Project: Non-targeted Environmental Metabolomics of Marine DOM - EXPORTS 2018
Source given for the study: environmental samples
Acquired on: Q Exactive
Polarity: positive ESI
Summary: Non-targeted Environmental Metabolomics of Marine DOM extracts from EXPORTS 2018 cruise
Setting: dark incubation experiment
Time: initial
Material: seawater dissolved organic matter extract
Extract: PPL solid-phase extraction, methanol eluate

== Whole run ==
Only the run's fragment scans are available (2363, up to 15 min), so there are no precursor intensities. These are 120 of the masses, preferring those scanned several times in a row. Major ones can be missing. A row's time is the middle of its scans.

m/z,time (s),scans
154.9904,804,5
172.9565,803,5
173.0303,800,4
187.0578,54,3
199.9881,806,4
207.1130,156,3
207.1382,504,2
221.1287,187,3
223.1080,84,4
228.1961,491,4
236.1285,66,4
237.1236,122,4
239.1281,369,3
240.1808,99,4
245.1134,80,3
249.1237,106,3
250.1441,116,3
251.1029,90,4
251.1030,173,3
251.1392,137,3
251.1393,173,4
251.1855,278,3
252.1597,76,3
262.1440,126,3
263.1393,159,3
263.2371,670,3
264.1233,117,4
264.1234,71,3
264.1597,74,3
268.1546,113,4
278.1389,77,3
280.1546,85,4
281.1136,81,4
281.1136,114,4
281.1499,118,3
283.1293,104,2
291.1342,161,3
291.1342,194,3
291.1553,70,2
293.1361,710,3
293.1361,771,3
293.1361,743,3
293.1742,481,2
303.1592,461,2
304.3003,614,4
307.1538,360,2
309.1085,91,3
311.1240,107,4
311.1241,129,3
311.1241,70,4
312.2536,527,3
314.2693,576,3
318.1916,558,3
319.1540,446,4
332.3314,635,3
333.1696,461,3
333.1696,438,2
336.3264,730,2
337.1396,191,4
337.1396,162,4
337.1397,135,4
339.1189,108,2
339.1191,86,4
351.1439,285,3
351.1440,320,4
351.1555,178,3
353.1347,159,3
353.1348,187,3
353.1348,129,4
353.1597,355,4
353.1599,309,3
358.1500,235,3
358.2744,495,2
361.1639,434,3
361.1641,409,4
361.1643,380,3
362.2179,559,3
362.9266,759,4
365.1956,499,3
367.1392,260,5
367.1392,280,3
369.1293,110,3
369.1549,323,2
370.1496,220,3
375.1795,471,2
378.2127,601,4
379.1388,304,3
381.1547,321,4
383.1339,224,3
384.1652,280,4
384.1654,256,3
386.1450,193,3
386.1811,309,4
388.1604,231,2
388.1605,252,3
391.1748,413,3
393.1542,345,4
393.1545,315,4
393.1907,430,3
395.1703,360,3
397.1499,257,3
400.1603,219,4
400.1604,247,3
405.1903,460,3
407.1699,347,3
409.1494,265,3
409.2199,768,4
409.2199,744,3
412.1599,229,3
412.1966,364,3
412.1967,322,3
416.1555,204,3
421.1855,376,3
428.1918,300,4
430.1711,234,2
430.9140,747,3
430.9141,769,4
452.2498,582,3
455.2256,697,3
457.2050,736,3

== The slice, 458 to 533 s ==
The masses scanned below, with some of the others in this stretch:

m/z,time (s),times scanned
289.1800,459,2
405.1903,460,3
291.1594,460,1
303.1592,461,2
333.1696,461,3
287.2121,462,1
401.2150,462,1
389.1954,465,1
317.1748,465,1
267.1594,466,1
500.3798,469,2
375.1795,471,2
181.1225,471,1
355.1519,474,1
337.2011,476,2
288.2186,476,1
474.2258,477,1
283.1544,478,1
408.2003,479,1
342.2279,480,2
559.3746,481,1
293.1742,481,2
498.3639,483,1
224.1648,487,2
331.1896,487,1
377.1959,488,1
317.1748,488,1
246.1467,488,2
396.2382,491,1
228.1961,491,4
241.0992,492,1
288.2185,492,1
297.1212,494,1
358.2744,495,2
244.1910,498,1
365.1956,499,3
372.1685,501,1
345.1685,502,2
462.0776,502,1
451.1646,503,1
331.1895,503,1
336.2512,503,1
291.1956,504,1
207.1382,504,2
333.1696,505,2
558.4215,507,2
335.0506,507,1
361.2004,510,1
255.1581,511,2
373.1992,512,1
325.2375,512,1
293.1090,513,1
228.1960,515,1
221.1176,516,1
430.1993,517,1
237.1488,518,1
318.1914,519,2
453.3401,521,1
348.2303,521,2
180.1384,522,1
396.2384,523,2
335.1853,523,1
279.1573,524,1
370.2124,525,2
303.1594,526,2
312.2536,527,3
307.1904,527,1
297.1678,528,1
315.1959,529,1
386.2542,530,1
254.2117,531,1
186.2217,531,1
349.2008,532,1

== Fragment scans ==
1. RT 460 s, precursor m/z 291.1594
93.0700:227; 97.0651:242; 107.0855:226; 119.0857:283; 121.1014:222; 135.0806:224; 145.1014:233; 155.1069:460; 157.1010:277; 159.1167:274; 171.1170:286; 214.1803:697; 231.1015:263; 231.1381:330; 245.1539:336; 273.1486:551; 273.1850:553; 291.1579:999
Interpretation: Ion formula C17H23O4+; adduct and structure open.
Peaks: m/z 93.0700 C7H9+ | m/z 97.0651 C6H9O+ | m/z 107.0855 C8H11+ | m/z 119.0857 C9H11+ | m/z 121.1014 C9H13+ | m/z 135.0806 C9H11O+ | m/z 145.1014 C11H13+ | m/z 155.1069 C9H15O2+ | m/z 157.1010 C12H13+ | m/z 159.1167 C12H15+ | m/z 171.1170 C13H15+ | m/z 231.1015 C14H15O3+ loss of C3H8O | m/z 231.1381 C15H19O2+ loss of C2H4O2 | m/z 245.1539 C16H21O2+ loss of CH2O2 | m/z 273.1486 C17H21O3+ loss of H2O | m/z 291.1579 precursor

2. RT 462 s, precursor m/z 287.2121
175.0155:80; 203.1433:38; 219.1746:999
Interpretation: Tentatively 2,6-ditert-butyl-4-(imidazol-1-ylmethyl)phenol, CC(C)(C)c1cc(Cn2ccnc2)cc(C(C)(C)C)c1O or a related isomer (C18H26N2O, [M+H]+). Likely class: Benzene and substituted derivatives.
Chance of each structure for C18H26N2O [M+H]+: 2,6-ditert-butyl-4-(imidazol-1-ylmethyl)phenol, CC(C)(C)c1cc(Cn2ccnc2)cc(C(C)(C)C)c1O (39%) | none of these (61%)
Peaks: m/z 219.1746 C15H23O+ loss of C3H4N2

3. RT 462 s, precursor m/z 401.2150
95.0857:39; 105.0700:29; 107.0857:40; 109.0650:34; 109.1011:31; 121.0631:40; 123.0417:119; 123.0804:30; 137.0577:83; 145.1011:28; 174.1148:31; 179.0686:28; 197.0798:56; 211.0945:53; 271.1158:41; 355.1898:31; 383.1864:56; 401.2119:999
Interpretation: Small ions: 145.1011 C11H13+, 109.1011 C8H13+, 109.0650 C7H9O+, 107.0857 C8H11+, 105.0700 C8H9+, 95.0857 C7H11+.

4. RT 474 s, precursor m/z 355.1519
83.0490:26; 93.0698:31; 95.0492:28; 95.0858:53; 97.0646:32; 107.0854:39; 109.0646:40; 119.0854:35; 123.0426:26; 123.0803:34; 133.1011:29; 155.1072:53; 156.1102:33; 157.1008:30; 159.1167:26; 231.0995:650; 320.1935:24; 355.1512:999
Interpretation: Tentative composition C19H24NaO5+.
Peaks: m/z 83.0490 C5H7O+ | m/z 93.0698 C7H9+ | m/z 95.0492 C6H7O+ | m/z 95.0858 C7H11+ | m/z 97.0646 C6H9O+ | m/z 107.0854 C8H11+ | m/z 109.0646 C7H9O+ | m/z 119.0854 C9H11+ | m/z 123.0426 C5H8NaO2+ | m/z 133.1011 C10H13+ | m/z 155.1072 C9H15O2+ | m/z 157.1008 C12H13+ | m/z 159.1167 C12H15+ | m/z 231.0995 C12H16NaO3+ | m/z 355.1512 precursor

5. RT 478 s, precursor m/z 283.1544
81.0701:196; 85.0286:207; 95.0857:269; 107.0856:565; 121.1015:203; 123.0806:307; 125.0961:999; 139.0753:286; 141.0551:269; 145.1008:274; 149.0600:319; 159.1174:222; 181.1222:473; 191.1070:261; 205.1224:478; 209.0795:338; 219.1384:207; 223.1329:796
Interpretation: Likely formula C15H22O5 ([M+H]+, ion C15H23O5+).
Peaks: m/z 81.0701 C6H9+ | m/z 85.0286 C4H5O2+ | m/z 95.0857 C7H11+ | m/z 107.0856 C8H11+ | m/z 121.1015 C9H13+ | m/z 125.0961 C8H13O+ | m/z 139.0753 C8H11O2+ | m/z 141.0551 C7H9O3+ | m/z 145.1008 C11H13+ | m/z 149.0600 C9H9O2+ | m/z 159.1174 C12H15+ | m/z 181.1222 C11H17O2+ | m/z 191.1070 C12H15O2+ loss of C3H8O3 | m/z 205.1224 C13H17O2+ loss of C2H6O3 | m/z 219.1384 C14H19O2+ loss of CH2O2 + H2O | m/z 223.1329 C13H19O3+ loss of C2H4O2

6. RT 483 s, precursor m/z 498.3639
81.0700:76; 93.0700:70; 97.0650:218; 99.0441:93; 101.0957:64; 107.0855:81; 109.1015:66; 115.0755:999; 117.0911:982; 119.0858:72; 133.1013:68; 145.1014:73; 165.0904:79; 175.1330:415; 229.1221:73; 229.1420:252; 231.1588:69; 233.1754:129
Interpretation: Likely formula C24H48O9 ([M+NH4]+, ion C24H52NO9+).
Peaks: m/z 81.0700 C6H9+ | m/z 93.0700 C7H9+ | m/z 97.0650 C6H9O+ | m/z 99.0441 C5H7O2+ | m/z 101.0957 C6H13O+ | m/z 107.0855 C8H11+ | m/z 109.1015 C8H13+ | m/z 115.0755 C6H11O2+ | m/z 117.0911 C6H13O2+ | m/z 119.0858 C9H11+ | m/z 133.1013 C10H13+ | m/z 145.1014 C11H13+ | m/z 165.0904 C10H13O2+ | m/z 175.1330 C9H19O3+ | m/z 229.1221 C15H17O2+ | m/z 231.1588 C12H23O4+ | m/z 233.1754 C12H25O4+

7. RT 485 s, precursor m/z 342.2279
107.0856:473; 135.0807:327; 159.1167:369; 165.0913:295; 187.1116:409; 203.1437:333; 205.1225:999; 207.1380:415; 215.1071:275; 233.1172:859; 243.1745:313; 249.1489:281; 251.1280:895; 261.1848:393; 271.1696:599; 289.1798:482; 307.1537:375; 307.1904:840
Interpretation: Likely formula C18H28O5 ([M+NH4]+, ion C18H32NO5+).
Peaks: m/z 107.0856 C8H11+ | m/z 135.0807 C9H11O+ | m/z 159.1167 C12H15+ | m/z 165.0913 C10H13O2+ | m/z 187.1116 C13H15O+ | m/z 207.1380 C13H19O2+ | m/z 243.1745 C17H23O+ | m/z 249.1489 C15H21O3+ | m/z 261.1848 C17H25O2+ | m/z 271.1696 C18H23O2+ | m/z 289.1798 C18H25O3+ loss of 2 H2O + NH3 | m/z 307.1904 C18H27O4+ loss of H2O + NH3

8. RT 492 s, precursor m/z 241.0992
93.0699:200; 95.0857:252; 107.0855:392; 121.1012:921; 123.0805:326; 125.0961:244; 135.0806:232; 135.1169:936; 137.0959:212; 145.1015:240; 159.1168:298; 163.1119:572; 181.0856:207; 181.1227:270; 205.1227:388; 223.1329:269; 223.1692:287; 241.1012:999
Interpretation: Ranked ion formulas (unconfirmed): C12H18O3P+, score 0.54; C13H18ClO2+, score 0.43. If right, neutral C12H17O3P, [M+H]+. Assuming C12H18O3P+: fragments: 159.1168 C12H15+, 145.1015 C11H13+, 135.1169 C10H15+, 121.1012 C9H13+, 107.0855 C8H11+, 95.0857 C7H11+, 93.0699 C7H9+.

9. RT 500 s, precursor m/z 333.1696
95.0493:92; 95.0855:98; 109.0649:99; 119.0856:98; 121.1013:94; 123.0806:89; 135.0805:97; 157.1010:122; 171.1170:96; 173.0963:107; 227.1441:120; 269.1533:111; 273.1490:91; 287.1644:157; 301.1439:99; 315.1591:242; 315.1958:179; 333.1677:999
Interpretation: Mass differences fit H2O to 315.1591, CH4O to 301.1439, CH2O2 to 287.1644, CH2O2 + H2O to 269.1533. Small ions: 171.1170 C13H15+, 157.1010 C12H13+, 135.0805 C9H11O+, 121.1013 C9H13+, 119.0856 C9H11+, 109.0649 C7H9O+, 95.0855 C7H11+, 95.0493 C6H7O+.

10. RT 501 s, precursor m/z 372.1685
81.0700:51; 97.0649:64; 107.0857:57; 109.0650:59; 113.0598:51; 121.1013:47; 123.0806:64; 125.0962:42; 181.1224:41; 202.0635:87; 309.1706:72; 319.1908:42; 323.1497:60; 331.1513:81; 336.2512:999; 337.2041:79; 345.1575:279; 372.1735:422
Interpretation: Mass differences fit HCN to 345.1575. Small ions: 113.0598 C6H9O2+, 109.0650 C7H9O+, 107.0857 C8H11+, 97.0649 C6H9O+, 81.0700 C6H9+.

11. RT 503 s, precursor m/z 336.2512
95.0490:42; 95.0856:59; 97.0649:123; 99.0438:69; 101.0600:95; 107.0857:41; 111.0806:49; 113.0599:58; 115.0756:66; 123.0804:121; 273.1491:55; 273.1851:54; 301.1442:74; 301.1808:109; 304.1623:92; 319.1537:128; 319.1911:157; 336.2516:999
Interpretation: Small ions: 115.0756 C6H11O2+, 113.0599 C6H9O2+, 111.0806 C7H11O+, 107.0857 C8H11+, 101.0600 C5H9O2+, 99.0438 C5H7O2+, 97.0649 C6H9O+, 95.0856 C7H11+, 95.0490 C6H7O+.

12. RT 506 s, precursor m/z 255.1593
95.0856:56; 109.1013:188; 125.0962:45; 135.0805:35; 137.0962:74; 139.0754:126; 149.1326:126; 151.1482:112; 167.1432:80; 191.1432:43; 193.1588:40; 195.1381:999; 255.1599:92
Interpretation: Ion formula C14H23O4+; adduct and structure open.
Peaks: m/z 95.0856 C7H11+ | m/z 109.1013 C8H13+ | m/z 125.0962 C8H13O+ | m/z 137.0962 C9H13O+ | m/z 139.0754 C8H11O2+ | m/z 149.1326 C11H17+ | m/z 151.1482 C11H19+ | m/z 167.1432 C11H19O+ loss of C3H4O3 | m/z 191.1432 C13H19O+ loss of CH2O2 + H2O | m/z 195.1381 C12H19O2+ loss of C2H4O2 | m/z 255.1599 precursor

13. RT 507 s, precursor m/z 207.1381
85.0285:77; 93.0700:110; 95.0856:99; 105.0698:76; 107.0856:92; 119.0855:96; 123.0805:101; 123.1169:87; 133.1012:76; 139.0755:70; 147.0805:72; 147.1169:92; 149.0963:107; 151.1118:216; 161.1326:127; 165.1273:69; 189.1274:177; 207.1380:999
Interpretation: Ion formula C13H19O2+; adduct and structure open.
Peaks: m/z 85.0285 C4H5O2+ | m/z 93.0700 C7H9+ | m/z 95.0856 C7H11+ | m/z 105.0698 C8H9+ | m/z 107.0856 C8H11+ | m/z 119.0855 C9H11+ loss of C4H8O2 | m/z 123.1169 C9H15+ loss of C4H4O2 | m/z 133.1012 C10H13+ loss of C3H6O2 | m/z 139.0755 C8H11O2+ loss of C5H8 | m/z 147.0805 C10H11O+ loss of C3H8O | m/z 147.1169 C11H15+ loss of C2H4O2 | m/z 149.0963 C10H13O+ loss of C3H6O | m/z 151.1118 C10H15O+ loss of C3H4O | m/z 161.1326 C12H17+ loss of CH2O2 | m/z 165.1273 C11H17O+ loss of C2H2O | m/z 189.1274 C13H17O+ loss of H2O | m/z 207.1380 precursor

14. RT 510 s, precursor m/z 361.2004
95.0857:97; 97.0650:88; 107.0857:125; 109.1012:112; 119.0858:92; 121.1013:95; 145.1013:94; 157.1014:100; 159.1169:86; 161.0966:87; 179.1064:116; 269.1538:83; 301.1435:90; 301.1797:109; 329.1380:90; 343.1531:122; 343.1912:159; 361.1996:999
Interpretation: Tentative composition C21H29O5+.
Peaks: m/z 95.0857 C7H11+ | m/z 97.0650 C6H9O+ | m/z 107.0857 C8H11+ | m/z 109.1012 C8H13+ | m/z 119.0858 C9H11+ | m/z 121.1013 C9H13+ | m/z 145.1013 C11H13+ | m/z 157.1014 C12H13+ | m/z 159.1169 C12H15+ | m/z 161.0966 C11H13O+ | m/z 179.1064 C11H15O2+ | m/z 269.1538 C18H21O2+ loss of C3H8O3 | m/z 301.1435 C18H21O4+ loss of C3H8O | m/z 301.1797 C19H25O3+ loss of C2H4O2 | m/z 343.1912 C21H27O4+ loss of H2O | m/z 361.1996 precursor

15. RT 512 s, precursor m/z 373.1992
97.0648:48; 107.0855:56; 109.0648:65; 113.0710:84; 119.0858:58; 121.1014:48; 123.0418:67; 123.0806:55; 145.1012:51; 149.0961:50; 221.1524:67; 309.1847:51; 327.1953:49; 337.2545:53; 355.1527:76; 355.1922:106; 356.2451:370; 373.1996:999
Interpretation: Tentative composition C20H30NaO5+. Likely class: Prenol lipids.
Chance of each structure for C20H30O5 [M+Na]+: Andrographolide, C=C1CCC2C(C)(CO)C(O)CCC2(C)C1CC=C1C(=O)OCC1O (32%) | none of these (68%)
Peaks: m/z 97.0648 C6H9O+ | m/z 107.0855 C8H11+ | m/z 109.0648 C7H9O+ | m/z 119.0858 C9H11+ | m/z 121.1014 C9H13+ | m/z 123.0418 C5H8NaO2+ | m/z 145.1012 C11H13+ | m/z 149.0961 C10H13O+ | m/z 221.1524 C12H22NaO2+ | m/z 373.1996 precursor

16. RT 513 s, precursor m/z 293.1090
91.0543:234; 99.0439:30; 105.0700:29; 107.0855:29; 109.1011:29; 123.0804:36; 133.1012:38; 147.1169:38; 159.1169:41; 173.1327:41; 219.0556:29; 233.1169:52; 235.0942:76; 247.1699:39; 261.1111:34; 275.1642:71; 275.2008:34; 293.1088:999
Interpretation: Tentative composition C19H18OP+.

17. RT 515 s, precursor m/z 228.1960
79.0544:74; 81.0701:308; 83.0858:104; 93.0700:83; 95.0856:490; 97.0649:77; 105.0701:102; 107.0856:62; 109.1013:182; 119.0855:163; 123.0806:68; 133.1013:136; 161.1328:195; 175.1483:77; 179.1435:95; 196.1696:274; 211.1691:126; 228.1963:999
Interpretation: Ion formula C13H26NO2+; adduct and structure open.
Peaks: m/z 79.0544 C6H7+ | m/z 81.0701 C6H9+ | m/z 83.0858 C6H11+ | m/z 93.0700 C7H9+ | m/z 95.0856 C7H11+ | m/z 97.0649 C6H9O+ | m/z 105.0701 C8H9+ | m/z 107.0856 C8H11+ | m/z 109.1013 C8H13+ | m/z 119.0855 C9H11+ | m/z 133.1013 C10H13+ | m/z 161.1328 C12H17+ | m/z 175.1483 C13H19+ loss of 2 H2O + NH3 | m/z 179.1435 C12H19O+ | m/z 196.1696 C12H22NO+ loss of CH4O | m/z 211.1691 C13H23O2+ loss of NH3 | m/z 228.1963 precursor

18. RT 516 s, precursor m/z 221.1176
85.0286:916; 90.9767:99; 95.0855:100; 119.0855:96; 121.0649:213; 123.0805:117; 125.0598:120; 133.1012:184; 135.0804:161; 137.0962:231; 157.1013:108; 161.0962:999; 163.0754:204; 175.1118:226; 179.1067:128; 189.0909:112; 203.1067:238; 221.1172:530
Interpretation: Ion formula C13H17O3+; adduct and structure open.
Peaks: m/z 85.0286 C4H5O2+ | m/z 95.0855 C7H11+ | m/z 119.0855 C9H11+ | m/z 121.0649 C8H9O+ | m/z 125.0598 C7H9O2+ loss of C6H8O | m/z 133.1012 C10H13+ loss of C3H4O3 | m/z 135.0804 C9H11O+ loss of C4H6O2 | m/z 137.0962 C9H13O+ loss of C4H4O2 | m/z 157.1013 C12H13+ loss of CH2O2 + H2O | m/z 161.0962 C11H13O+ loss of C2H4O2 | m/z 163.0754 C10H11O2+ loss of C3H6O | m/z 175.1118 C12H15O+ loss of CH2O2 | m/z 179.1067 C11H15O2+ loss of C2H2O | m/z 189.0909 C12H13O2+ loss of CH4O | m/z 203.1067 C13H15O2+ loss of H2O | m/z 221.1172 precursor

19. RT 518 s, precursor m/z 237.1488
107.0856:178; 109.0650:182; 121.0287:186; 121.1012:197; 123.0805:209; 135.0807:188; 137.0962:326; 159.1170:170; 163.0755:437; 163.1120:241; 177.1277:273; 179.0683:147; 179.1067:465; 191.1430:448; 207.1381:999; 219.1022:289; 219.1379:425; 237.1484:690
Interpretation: Likely formula C14H20O3 ([M+H]+, ion C14H21O3+).
Peaks: m/z 107.0856 C8H11+ | m/z 109.0650 C7H9O+ | m/z 121.0287 C7H5O2+ | m/z 121.1012 C9H13+ | m/z 135.0807 C9H11O+ | m/z 137.0962 C9H13O+ | m/z 159.1170 C12H15+ loss of C2H6O3 | m/z 163.0755 C10H11O2+ loss of C4H10O | m/z 163.1120 C11H15O+ loss of C3H6O2 | m/z 177.1277 C12H17O+ loss of C2H4O2 | m/z 179.1067 C11H15O2+ loss of C3H6O | m/z 191.1430 C13H19O+ loss of CH2O2 | m/z 207.1381 C13H19O2+ loss of CH2O | m/z 219.1379 C14H19O2+ loss of H2O | m/z 237.1484 precursor

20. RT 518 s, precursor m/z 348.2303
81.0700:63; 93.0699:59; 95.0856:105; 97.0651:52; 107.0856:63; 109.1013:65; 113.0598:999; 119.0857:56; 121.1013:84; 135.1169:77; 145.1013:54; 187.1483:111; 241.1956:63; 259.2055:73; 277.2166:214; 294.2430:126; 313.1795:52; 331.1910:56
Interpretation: Small ions: 145.1013 C11H13+, 135.1169 C10H15+, 121.1013 C9H13+, 119.0857 C9H11+, 113.0598 C6H9O2+, 109.1013 C8H13+, 107.0856 C8H11+, 97.0651 C6H9O+, 95.0856 C7H11+, 93.0699 C7H9+, 81.0700 C6H9+. Ranked ion formulas (unconfirmed): C17H35NO4P+, score 0.30.

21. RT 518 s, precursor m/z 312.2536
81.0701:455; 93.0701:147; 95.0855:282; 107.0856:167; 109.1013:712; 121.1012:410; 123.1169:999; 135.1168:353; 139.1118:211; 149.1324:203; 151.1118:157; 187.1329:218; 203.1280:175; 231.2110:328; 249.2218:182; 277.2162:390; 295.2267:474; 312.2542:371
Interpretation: Ion formula C18H34NO3+; adduct and structure open.
Peaks: m/z 81.0701 C6H9+ | m/z 93.0701 C7H9+ | m/z 95.0855 C7H11+ | m/z 107.0856 C8H11+ | m/z 109.1013 C8H13+ | m/z 121.1012 C9H13+ | m/z 123.1169 C9H15+ | m/z 135.1168 C10H15+ | m/z 139.1118 C9H15O+ | m/z 149.1324 C11H17+ | m/z 151.1118 C10H15O+ | m/z 187.1329 C10H19O3+ | m/z 231.2110 C17H27+ | m/z 249.2218 C17H29O+ loss of CH5NO2 | m/z 277.2162 C18H29O2+ loss of H2O + NH3 | m/z 295.2267 C18H31O3+ loss of NH3 | m/z 312.2542 precursor

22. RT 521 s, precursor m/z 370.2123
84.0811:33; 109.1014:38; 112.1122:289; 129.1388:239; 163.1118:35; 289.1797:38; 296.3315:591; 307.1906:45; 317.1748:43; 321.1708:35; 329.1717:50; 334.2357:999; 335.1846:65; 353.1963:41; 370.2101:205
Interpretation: Mass differences fit HCl to 334.2357. Small ions: 129.1388 C7H17N2+, 112.1122 C7H14N+.

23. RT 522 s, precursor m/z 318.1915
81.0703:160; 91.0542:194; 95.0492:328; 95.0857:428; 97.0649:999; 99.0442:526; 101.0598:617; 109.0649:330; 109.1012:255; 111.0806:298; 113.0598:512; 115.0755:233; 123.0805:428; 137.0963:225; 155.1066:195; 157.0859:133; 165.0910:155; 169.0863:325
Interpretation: Ion formula C15H28NO6+; adduct and structure open.
Peaks: m/z 81.0703 C6H9+ | m/z 91.0542 C7H7+ | m/z 95.0492 C6H7O+ | m/z 95.0857 C7H11+ | m/z 97.0649 C6H9O+ | m/z 99.0442 C5H7O2+ | m/z 101.0598 C5H9O2+ | m/z 109.0649 C7H9O+ | m/z 109.1012 C8H13+ | m/z 111.0806 C7H11O+ | m/z 113.0598 C6H9O2+ | m/z 115.0755 C6H11O2+ | m/z 137.0963 C9H13O+ | m/z 155.1066 C9H15O2+ | m/z 157.0859 C8H13O3+ | m/z 165.0910 C10H13O2+ | m/z 169.0863 C9H13O3+

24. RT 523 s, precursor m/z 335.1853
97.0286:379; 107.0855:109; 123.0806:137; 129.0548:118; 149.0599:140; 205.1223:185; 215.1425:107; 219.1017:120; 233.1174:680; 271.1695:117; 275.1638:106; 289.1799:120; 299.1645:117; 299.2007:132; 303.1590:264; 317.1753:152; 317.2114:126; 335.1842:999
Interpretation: Ion formula C19H27O5+; adduct and structure open.
Peaks: m/z 97.0286 C5H5O2+ | m/z 107.0855 C8H11+ | m/z 129.0548 C6H9O3+ | m/z 149.0599 C9H9O2+ | m/z 205.1223 C13H17O2+ | m/z 215.1425 C15H19O+ | m/z 219.1017 C13H15O3+ | m/z 233.1174 C14H17O3+ | m/z 271.1695 C18H23O2+ loss of CH2O2 + H2O | m/z 275.1638 C17H23O3+ loss of C2H4O2 | m/z 289.1799 C18H25O3+ loss of CH2O2 | m/z 299.1645 C19H23O3+ loss of 2 H2O | m/z 303.1590 C18H23O4+ loss of CH4O | m/z 317.1753 C19H25O4+ loss of H2O | m/z 335.1842 precursor

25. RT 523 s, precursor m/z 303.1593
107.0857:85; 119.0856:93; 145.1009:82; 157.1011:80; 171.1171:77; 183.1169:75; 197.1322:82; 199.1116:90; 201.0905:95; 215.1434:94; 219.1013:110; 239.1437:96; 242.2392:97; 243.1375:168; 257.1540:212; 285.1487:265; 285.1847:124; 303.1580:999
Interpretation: Ion formula C18H23O4+; adduct and structure open.
Peaks: m/z 107.0857 C8H11+ | m/z 119.0856 C9H11+ | m/z 145.1009 C11H13+ | m/z 157.1011 C12H13+ | m/z 171.1171 C13H15+ | m/z 183.1169 C14H15+ | m/z 197.1322 C15H17+ | m/z 199.1116 C14H15O+ | m/z 201.0905 C13H13O2+ | m/z 215.1434 C15H19O+ loss of C3H4O3 | m/z 219.1013 C13H15O3+ loss of C5H8O | m/z 239.1437 C17H19O+ loss of CH2O2 + H2O | m/z 243.1375 C16H19O2+ loss of C2H4O2 | m/z 257.1540 C17H21O2+ loss of CH2O2 | m/z 285.1487 C18H21O3+ loss of H2O | m/z 303.1580 precursor

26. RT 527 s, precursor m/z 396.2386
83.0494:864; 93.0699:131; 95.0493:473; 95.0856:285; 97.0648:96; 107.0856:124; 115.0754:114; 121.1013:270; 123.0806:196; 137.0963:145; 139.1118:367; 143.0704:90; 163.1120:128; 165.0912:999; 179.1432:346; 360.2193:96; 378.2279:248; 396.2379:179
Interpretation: Ion formula C21H34NO6+; adduct and structure open.
Peaks: m/z 83.0494 C5H7O+ | m/z 93.0699 C7H9+ | m/z 95.0493 C6H7O+ | m/z 95.0856 C7H11+ | m/z 97.0648 C6H9O+ | m/z 107.0856 C8H11+ | m/z 115.0754 C6H11O2+ | m/z 121.1013 C9H13+ | m/z 137.0963 C9H13O+ | m/z 139.1118 C9H15O+ | m/z 143.0704 C7H11O3+ | m/z 163.1120 C11H15O+ | m/z 165.0912 C10H13O2+ | m/z 179.1432 C12H19O+ | m/z 378.2279 C21H32NO5+ loss of H2O | m/z 396.2379 precursor

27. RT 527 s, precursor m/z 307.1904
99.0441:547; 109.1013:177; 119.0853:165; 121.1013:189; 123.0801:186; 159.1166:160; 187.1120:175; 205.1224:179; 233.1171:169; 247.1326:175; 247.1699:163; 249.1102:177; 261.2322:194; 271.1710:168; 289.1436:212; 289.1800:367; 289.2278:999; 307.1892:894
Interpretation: Ion formula C18H27O4+; adduct and structure open.
Peaks: m/z 99.0441 C5H7O2+ | m/z 109.1013 C8H13+ | m/z 119.0853 C9H11+ | m/z 121.1013 C9H13+ | m/z 159.1166 C12H15+ | m/z 187.1120 C13H15O+ | m/z 205.1224 C13H17O2+ | m/z 233.1171 C14H17O3+ loss of C4H10O | m/z 247.1326 C15H19O3+ loss of C3H8O | m/z 247.1699 C16H23O2+ loss of C2H4O2 | m/z 289.1800 C18H25O3+ loss of H2O | m/z 307.1892 precursor

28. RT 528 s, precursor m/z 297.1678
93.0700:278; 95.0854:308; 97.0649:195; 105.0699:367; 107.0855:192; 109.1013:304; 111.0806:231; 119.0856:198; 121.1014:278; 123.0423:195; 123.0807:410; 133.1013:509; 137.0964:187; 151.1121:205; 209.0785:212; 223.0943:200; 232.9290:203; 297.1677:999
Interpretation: Tentative composition C14H26NaO5+. This ion alone may not settle the call.
Peaks: m/z 93.0700 C7H9+ | m/z 95.0854 C7H11+ | m/z 97.0649 C6H9O+ | m/z 105.0699 C8H9+ | m/z 107.0855 C8H11+ | m/z 109.1013 C8H13+ | m/z 111.0806 C7H11O+ | m/z 119.0856 C9H11+ | m/z 121.1014 C9H13+ | m/z 123.0423 C5H8NaO2+ | m/z 133.1013 C10H13+ | m/z 137.0964 C9H13O+ | m/z 151.1121 C10H15O+ | m/z 209.0785 C9H14NaO4+ loss of C5H12O | m/z 223.0943 C10H16NaO4+ loss of C4H10O | m/z 297.1677 precursor

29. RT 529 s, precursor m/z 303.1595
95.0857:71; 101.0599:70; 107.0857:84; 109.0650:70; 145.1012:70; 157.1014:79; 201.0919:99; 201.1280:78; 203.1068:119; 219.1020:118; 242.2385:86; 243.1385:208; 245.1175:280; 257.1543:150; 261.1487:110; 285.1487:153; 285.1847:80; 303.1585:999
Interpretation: Ion formula C18H23O4+; adduct and structure open.
Peaks: m/z 95.0857 C7H11+ | m/z 101.0599 C5H9O2+ | m/z 107.0857 C8H11+ | m/z 109.0650 C7H9O+ | m/z 145.1012 C11H13+ | m/z 157.1014 C12H13+ | m/z 201.0919 C13H13O2+ | m/z 201.1280 C14H17O+ | m/z 203.1068 C13H15O2+ | m/z 219.1020 C13H15O3+ loss of C5H8O | m/z 243.1385 C16H19O2+ loss of C2H4O2 | m/z 245.1175 C15H17O3+ loss of C3H6O | m/z 257.1543 C17H21O2+ loss of CH2O2 | m/z 261.1487 C16H21O3+ loss of C2H2O | m/z 285.1487 C18H21O3+ loss of H2O | m/z 303.1585 precursor

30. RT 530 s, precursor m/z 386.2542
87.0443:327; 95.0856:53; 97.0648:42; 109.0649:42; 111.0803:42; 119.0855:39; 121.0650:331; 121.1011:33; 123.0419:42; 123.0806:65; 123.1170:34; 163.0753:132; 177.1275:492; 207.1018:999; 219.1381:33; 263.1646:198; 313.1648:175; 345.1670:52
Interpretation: Likely Cc1cc(CCC(=O)OCCOCCOCCO)cc(C(C)(C)C)c1O (C20H32O6, [M+NH4]+). Likely class: Benzene and substituted derivatives.
Chance of each structure for C20H32O6 [M+NH4]+: Cc1cc(CCC(=O)OCCOCCOCCO)cc(C(C)(C)C)c1O (78%) | none of these (22%)
Peaks: m/z 87.0443 C4H7O2+ | m/z 95.0856 C7H11+ | m/z 97.0648 C6H9O+ | m/z 109.0649 C7H9O+ | m/z 111.0803 C7H11O+ | m/z 121.0650 C8H9O+ | m/z 163.0753 C10H11O2+ | m/z 177.1275 C12H17O+ (*Cc1cc(C)c(O)c(C(C)(C)C)c1) | m/z 207.1018 C12H15O3+ | m/z 313.1648 C16H25O6+ (*c1cc(CCC(=O)OCCOCCOCCO)cc(C)c1O)

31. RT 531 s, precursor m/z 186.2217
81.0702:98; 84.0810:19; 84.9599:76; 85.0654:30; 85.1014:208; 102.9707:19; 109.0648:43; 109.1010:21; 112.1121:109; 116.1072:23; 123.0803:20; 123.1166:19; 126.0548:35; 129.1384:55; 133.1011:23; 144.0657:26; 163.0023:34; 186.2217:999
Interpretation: Ion formula C12H28N+; adduct and structure open.

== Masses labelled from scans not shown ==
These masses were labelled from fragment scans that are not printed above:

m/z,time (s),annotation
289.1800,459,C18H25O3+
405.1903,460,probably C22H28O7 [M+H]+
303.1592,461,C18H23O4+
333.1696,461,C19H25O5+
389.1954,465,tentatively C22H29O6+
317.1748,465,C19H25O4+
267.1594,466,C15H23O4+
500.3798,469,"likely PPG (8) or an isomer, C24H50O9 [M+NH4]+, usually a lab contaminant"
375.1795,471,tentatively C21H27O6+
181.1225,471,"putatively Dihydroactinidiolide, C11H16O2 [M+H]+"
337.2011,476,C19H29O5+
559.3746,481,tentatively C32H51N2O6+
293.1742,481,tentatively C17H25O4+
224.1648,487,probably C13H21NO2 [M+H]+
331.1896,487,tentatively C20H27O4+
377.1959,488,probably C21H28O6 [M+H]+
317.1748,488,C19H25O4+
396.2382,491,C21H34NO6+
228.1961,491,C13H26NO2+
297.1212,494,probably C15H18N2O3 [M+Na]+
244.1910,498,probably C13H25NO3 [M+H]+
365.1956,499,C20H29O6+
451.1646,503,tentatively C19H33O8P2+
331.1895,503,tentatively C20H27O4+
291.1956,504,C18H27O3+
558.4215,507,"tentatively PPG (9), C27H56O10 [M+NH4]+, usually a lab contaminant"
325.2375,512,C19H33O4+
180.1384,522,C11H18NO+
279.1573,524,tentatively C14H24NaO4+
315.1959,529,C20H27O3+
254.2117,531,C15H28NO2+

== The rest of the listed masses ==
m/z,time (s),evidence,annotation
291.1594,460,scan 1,C17H23O4+
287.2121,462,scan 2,"tentatively 2,6-ditert-butyl-4-(imidazol-1-ylmethyl)phenol or an isomer, C18H26N2O [M+H]+"
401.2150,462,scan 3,not assigned
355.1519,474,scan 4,tentatively C19H24NaO5+
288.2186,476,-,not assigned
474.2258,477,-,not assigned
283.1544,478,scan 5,probably C15H22O5 [M+H]+
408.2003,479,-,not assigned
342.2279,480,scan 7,probably C18H28O5 [M+NH4]+
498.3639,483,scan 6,probably C24H48O9 [M+NH4]+
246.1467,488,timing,probably [M+Na]+ of the molecule that gives 224.1648 (C13H21NO2)
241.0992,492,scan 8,not assigned
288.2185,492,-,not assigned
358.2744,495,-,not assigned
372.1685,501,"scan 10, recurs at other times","not assigned (perhaps background, or a peak's tail)"
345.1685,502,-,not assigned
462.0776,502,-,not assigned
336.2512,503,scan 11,not assigned
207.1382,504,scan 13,C13H19O2+
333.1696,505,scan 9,not assigned
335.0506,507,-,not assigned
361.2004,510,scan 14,tentatively C21H29O5+
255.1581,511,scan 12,C14H23O4+
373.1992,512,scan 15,tentatively C20H30NaO5+
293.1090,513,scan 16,tentatively C19H18OP+
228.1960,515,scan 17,C13H26NO2+
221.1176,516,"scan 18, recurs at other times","C13H17O3+ (perhaps background, or a peak's tail)"
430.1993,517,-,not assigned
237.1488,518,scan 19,probably C14H20O3 [M+H]+
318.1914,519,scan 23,C15H28NO6+
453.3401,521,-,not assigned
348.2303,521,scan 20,not assigned
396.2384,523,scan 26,C21H34NO6+
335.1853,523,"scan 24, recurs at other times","C19H27O5+ (perhaps background, or a peak's tail)"
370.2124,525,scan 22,not assigned
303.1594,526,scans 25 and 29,C18H23O4+
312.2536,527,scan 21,C18H34NO3+
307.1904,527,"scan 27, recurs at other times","C18H27O4+ (perhaps background, or a peak's tail)"
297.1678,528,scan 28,tentatively C14H26NaO5+
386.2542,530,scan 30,"likely Cc1cc(CCC(=O)OCCOCCOCCO)cc(C(C)(C)C)c1O, C20H32O6 [M+NH4]+, usually a lab contaminant"
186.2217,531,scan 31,probably C12H28N+
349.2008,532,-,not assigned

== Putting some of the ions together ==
- At 487 s, 2 masses probably come from one molecule, C13H21NO2: 224.1648 [M+H]+ and 246.1467 [M+Na]+.